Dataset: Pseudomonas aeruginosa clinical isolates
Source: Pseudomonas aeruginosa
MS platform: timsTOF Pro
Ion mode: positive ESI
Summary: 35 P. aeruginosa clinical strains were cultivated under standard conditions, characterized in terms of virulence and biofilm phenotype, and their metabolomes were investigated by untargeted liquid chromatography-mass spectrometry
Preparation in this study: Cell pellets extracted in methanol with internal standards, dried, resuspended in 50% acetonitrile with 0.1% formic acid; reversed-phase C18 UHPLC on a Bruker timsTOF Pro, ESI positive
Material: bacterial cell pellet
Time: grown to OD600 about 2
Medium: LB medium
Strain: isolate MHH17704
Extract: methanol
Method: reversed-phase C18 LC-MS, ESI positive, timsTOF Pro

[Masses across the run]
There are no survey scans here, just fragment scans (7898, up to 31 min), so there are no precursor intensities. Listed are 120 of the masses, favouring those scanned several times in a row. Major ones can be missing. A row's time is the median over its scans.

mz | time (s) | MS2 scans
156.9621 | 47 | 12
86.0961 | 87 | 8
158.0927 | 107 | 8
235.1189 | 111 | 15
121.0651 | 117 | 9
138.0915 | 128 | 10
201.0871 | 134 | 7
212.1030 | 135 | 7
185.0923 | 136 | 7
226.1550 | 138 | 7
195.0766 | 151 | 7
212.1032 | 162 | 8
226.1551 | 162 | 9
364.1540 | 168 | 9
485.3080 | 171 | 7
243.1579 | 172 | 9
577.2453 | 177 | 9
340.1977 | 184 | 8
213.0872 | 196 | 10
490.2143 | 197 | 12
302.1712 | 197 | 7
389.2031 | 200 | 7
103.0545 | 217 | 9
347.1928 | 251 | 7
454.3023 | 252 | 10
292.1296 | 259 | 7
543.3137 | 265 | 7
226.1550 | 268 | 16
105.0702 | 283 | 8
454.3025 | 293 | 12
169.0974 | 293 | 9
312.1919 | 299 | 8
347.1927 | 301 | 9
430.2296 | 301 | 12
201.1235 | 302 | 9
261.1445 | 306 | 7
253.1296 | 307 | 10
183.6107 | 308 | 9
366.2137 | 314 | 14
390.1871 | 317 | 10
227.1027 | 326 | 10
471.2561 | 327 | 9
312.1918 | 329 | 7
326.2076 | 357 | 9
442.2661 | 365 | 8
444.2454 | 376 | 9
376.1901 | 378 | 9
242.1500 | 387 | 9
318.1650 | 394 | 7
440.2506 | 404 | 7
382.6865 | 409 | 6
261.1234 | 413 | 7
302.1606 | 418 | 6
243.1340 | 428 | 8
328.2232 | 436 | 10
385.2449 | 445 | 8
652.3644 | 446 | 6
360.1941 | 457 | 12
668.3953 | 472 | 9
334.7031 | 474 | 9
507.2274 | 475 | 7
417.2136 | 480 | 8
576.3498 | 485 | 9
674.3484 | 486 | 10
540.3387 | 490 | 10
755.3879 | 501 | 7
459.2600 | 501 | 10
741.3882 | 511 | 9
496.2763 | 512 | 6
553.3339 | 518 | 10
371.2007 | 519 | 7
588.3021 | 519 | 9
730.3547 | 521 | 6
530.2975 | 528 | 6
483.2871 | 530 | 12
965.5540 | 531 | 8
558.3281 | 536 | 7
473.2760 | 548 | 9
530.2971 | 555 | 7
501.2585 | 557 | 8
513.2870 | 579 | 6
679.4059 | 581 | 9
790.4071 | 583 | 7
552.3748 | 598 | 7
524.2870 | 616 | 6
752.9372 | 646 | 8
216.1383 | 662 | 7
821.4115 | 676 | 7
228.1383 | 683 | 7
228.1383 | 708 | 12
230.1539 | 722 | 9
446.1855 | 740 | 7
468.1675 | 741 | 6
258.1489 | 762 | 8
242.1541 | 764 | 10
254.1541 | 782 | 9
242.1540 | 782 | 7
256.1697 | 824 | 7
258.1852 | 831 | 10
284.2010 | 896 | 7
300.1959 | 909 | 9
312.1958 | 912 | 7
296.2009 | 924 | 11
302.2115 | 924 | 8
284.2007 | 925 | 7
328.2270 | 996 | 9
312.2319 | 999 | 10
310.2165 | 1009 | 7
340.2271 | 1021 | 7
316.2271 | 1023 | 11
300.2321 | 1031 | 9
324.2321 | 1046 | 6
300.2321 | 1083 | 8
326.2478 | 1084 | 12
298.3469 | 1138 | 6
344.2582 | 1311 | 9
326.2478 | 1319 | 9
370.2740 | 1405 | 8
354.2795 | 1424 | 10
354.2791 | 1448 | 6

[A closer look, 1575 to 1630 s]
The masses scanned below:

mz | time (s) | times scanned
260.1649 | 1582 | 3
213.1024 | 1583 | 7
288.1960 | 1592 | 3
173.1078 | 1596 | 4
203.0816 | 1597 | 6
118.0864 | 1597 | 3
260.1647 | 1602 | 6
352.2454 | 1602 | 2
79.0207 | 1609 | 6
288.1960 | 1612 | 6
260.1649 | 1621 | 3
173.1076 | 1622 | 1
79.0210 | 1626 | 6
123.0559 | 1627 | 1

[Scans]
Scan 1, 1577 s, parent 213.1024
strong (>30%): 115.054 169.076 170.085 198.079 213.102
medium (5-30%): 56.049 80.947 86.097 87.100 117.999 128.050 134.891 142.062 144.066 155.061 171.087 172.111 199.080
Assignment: [M+H]+ of C13H12N2O; best candidate, uncertain: Harmine, COc1ccc2c(c1)[nH]c1c(C)nccc12. This spectrum alone may not be enough to confirm it.
Candidates for C13H12N2O [M+H]+, with the chance of each:
- 61% Harmine, COc1ccc2c(c1)[nH]c1c(C)nccc12
- 39% something else

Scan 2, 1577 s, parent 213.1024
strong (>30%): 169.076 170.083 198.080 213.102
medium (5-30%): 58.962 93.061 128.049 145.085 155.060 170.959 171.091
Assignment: [M+H]+ of C13H12N2O; best candidate, uncertain: Harmine, COc1ccc2c(c1)[nH]c1c(C)nccc12. This spectrum alone may not be enough to confirm it.
Candidates for C13H12N2O [M+H]+, with the chance of each:
- 61% Harmine, COc1ccc2c(c1)[nH]c1c(C)nccc12
- 39% something else

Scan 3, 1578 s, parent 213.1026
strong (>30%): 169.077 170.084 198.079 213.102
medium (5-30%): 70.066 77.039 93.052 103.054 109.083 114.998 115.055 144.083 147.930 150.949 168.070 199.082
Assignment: [M+H]+ of C13H12N2O, probably Harmine, COc1ccc2c(c1)[nH]c1c(C)nccc12. Class: Harmala alkaloids.
Candidates for C13H12N2O [M+H]+, with the chance of each:
- 83% Harmine, COc1ccc2c(c1)[nH]c1c(C)nccc12
- 17% something else

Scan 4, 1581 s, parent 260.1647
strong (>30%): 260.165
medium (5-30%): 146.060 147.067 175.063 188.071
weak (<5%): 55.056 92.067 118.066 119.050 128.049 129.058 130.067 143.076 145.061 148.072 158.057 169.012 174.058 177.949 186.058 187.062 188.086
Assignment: [M+H]+ of C16H21NO2; best candidate, uncertain: 2-heptyl-3-hydroxy-4(1H)-Quinolone, CCCCCCCc1nc2ccccc2c(O)c1O. Class: Quinolines and derivatives.
Candidates for C16H21NO2 [M+H]+, with the chance of each:
- 69% 2-heptyl-3-hydroxy-4(1H)-Quinolone, CCCCCCCc1nc2ccccc2c(O)c1O
- 31% something else

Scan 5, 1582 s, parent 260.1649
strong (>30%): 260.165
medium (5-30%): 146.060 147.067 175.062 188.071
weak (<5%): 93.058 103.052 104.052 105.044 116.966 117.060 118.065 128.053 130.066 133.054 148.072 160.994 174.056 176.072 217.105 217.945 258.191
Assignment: [M+H]+ of C16H21NO2; best candidate, uncertain: 2-heptyl-3-hydroxy-4(1H)-Quinolone, CCCCCCCc1nc2ccccc2c(O)c1O. Class: Quinolines and derivatives.
Candidates for C16H21NO2 [M+H]+, with the chance of each:
- 69% 2-heptyl-3-hydroxy-4(1H)-Quinolone, CCCCCCCc1nc2ccccc2c(O)c1O
- 31% something else

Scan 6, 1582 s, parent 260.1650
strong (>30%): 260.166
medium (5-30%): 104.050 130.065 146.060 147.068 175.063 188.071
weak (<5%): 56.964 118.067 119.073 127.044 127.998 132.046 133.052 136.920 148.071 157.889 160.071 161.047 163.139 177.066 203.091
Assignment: Formula C16H21NO2, ion [M+H]+. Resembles 2-heptyl-3-hydroxy-4(1H)-Quinolone (CCCCCCCc1[nH]c2ccccc2c(=O)c1O) but not peak for peak; possibly an isomer. (Organoheterocyclic compounds > Quinolines and derivatives)

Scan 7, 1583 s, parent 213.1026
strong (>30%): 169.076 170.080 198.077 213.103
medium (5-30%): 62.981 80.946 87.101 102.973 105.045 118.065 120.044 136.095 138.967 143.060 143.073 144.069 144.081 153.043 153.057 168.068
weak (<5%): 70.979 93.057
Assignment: [M+H]+ of C13H12N2O, probably Harmine, COc1ccc2c(c1)[nH]c1c(C)nccc12. Class: Harmala alkaloids.
Candidates for C13H12N2O [M+H]+, with the chance of each:
- 82% Harmine, COc1ccc2c(c1)[nH]c1c(C)nccc12
- 18% something else

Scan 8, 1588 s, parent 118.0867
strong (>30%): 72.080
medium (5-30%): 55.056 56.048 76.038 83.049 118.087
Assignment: Ion formula C5H12NO2+; adduct and structure open. Class: Carboxylic acids and derivatives.

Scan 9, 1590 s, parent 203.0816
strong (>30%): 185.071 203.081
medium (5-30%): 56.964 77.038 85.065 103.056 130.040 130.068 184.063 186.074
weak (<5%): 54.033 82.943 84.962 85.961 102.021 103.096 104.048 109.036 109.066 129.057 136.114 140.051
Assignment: Neutral losses: H2O to 185.071. [M+H]+ of C11H10N2O2, probably Vasicinone, O=c1c2ccccc2nc2n1CCC2O. Class: Diazanaphthalenes. A better scan would help confirm this.
Candidates for C11H10N2O2 [M+H]+, with the chance of each:
- 81% Vasicinone, O=c1c2ccccc2nc2n1CCC2O
- 19% something else

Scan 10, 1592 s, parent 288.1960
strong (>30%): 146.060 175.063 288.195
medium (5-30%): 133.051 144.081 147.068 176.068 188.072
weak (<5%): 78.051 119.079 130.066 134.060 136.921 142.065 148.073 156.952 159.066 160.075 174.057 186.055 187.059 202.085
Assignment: Ion formula C18H26NO2+; adduct and structure open. Class: Quinolines and derivatives.

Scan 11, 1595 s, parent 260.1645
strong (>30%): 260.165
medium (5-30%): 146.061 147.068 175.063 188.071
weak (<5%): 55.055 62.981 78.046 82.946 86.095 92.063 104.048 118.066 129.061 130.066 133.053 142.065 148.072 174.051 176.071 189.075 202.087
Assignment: Level 3: C16H21NO2 | [M+H]+ | 2-heptyl-3-hydroxy-4(1H)-Quinolone or isomer | c1ccc2c(=O)c(O)c(CCCCCCC)[nH]c2c1. (Quinolines and derivatives)

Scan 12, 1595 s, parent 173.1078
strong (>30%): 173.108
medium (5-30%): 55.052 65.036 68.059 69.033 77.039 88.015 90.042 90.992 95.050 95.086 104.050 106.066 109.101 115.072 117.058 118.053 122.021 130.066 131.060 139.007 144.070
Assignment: Neutral losses: C3H6 to 131.060. Best ion formula, uncertain: C11H13N2+. A better scan would help confirm this.

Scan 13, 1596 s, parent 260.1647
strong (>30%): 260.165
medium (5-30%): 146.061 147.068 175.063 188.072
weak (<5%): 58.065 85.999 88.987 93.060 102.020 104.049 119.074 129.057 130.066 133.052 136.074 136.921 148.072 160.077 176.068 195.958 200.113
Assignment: Tentative: 2-heptyl-3-hydroxy-4(1H)-Quinolone (C16H21NO2, [M+H]+), CCCCCCCc1[nH]c2ccccc2c(=O)c1O, or a close isomer. Compound class: Organoheterocyclic compounds / Quinolines and derivatives.

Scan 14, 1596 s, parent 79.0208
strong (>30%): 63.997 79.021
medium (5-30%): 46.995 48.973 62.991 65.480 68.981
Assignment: Neutral losses: CH4O to 46.995. [M+H]+ of C2H6OS, probably Dimethyl sulfoxide, C[S+](C)[O-].
Candidates for C2H6OS [M+H]+, with the chance of each:
- 76% Dimethyl sulfoxide, C[S+](C)[O-]
- 24% something else

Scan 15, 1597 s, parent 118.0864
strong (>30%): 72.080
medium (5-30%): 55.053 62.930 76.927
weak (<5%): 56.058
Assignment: Ion formula C5H12NO2+; adduct and structure open. Class: Carboxylic acids and derivatives.

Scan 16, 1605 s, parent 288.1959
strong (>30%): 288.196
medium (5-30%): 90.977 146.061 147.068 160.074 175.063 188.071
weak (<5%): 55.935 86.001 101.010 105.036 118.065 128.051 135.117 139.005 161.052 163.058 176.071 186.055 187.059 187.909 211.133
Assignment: Best ion formula, uncertain: C18H26NO2+. This spectrum alone may not be enough to confirm it.

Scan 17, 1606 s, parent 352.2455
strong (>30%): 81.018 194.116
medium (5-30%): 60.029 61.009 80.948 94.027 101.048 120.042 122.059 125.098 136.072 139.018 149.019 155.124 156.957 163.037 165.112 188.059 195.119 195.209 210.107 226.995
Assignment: Likely formula C18H35NO4 ([M+Na]+, ion C18H35NNaO4+). A better scan would help confirm this.
Candidates for C18H35NO4 [M+Na]+, with the chance of each:
- 14% CCCCCCCCC1OOC(CCCCCCCC(N)=O)O1 (in silico)
- 86% something else

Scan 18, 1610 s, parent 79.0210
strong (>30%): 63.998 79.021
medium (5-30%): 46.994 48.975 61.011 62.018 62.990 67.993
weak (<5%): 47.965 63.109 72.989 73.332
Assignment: Neutral losses: H2O to 61.011, CH4O to 46.994. [M+H]+ of C2H6OS, probably Dimethyl sulfoxide, C[S+](C)[O-].
Candidates for C2H6OS [M+H]+, with the chance of each:
- 78% Dimethyl sulfoxide, C[S+](C)[O-]
- 22% something else

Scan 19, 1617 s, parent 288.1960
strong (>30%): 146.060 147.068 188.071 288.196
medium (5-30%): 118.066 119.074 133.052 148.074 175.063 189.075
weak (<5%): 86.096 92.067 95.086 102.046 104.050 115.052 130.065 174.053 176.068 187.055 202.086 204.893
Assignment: Ion formula C18H26NO2+; adduct and structure open. Class: Quinolines and derivatives.

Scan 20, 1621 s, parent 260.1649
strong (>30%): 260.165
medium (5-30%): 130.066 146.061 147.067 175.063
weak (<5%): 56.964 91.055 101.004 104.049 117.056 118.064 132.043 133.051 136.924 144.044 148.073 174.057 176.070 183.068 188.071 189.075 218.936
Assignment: Fragments with one fitting formula: 91.055 C7H7+. Formula: undetermined. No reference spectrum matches.

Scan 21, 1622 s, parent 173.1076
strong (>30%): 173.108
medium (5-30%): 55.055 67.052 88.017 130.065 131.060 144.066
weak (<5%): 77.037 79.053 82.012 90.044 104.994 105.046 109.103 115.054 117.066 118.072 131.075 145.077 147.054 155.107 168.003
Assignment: Neutral losses: C2H4 to 145.077, C3H6 to 131.060, C5H8 to 105.046. Ion formula C11H13N2+; adduct and structure open. A better scan would help confirm this.

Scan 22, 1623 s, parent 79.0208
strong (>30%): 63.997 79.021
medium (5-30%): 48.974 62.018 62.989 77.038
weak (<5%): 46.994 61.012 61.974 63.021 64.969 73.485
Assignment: Best ion formula, uncertain: C2H7OS+. This spectrum alone may not be enough to confirm it.
Candidates for C2H6OS [M+H]+, with the chance of each:
- 49% Dimethyl sulfoxide, C[S+](C)[O-]
- 51% something else

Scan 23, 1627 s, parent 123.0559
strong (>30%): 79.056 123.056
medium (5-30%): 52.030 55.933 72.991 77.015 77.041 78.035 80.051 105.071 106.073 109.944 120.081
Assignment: Neutral losses: HNCO to 80.051, CH3NO to 78.035. Formula: undetermined. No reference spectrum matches.

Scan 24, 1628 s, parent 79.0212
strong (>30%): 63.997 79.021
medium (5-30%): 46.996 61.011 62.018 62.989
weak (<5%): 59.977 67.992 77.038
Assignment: Neutral losses: H2O to 61.011, CH4O to 46.996. [M+H]+ of C2H6OS, probably Dimethyl sulfoxide, C[S+](C)[O-].
Candidates for C2H6OS [M+H]+, with the chance of each:
- 78% Dimethyl sulfoxide, C[S+](C)[O-]
- 22% something else

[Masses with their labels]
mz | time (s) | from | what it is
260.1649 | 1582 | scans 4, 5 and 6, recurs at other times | tentatively 2-heptyl-3-hydroxy-4(1H)-Quinolone, C16H21NO2 [M+H]+ (perhaps background, or a peak's tail)
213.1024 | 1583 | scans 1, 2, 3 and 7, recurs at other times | likely Harmine, C13H12N2O [M+H]+ (perhaps background, or a peak's tail)
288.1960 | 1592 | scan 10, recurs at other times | C18H26NO2+ (perhaps background, or a peak's tail)
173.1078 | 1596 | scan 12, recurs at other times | tentatively C11H13N2+ (perhaps background, or a peak's tail)
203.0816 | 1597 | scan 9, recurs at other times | likely Vasicinone, C11H10N2O2 [M+H]+ (perhaps background, or a peak's tail)
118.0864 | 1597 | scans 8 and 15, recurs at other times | C5H12NO2+ (perhaps background, or a peak's tail)
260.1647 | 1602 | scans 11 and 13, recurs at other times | tentatively 2-heptyl-3-hydroxy-4(1H)-Quinolone or an isomer, C16H21NO2 [M+H]+ (perhaps background, or a peak's tail)
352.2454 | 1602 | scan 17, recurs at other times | probably C18H35NO4 [M+Na]+ (perhaps background, or a peak's tail)
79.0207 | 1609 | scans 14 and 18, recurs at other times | likely Dimethyl sulfoxide, C2H6OS [M+H]+, usually a lab contaminant (perhaps background, or a peak's tail)
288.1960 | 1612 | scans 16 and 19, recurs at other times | tentatively C18H26NO2+ (perhaps background, or a peak's tail)
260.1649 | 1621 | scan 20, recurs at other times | unassigned (perhaps background, or a peak's tail)
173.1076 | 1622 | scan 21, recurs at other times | probably C11H13N2+ (perhaps background, or a peak's tail)
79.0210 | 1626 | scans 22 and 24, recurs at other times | likely Dimethyl sulfoxide, C2H6OS [M+H]+, usually a lab contaminant (perhaps background, or a peak's tail)
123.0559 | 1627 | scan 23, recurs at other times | unassigned (perhaps background, or a peak's tail)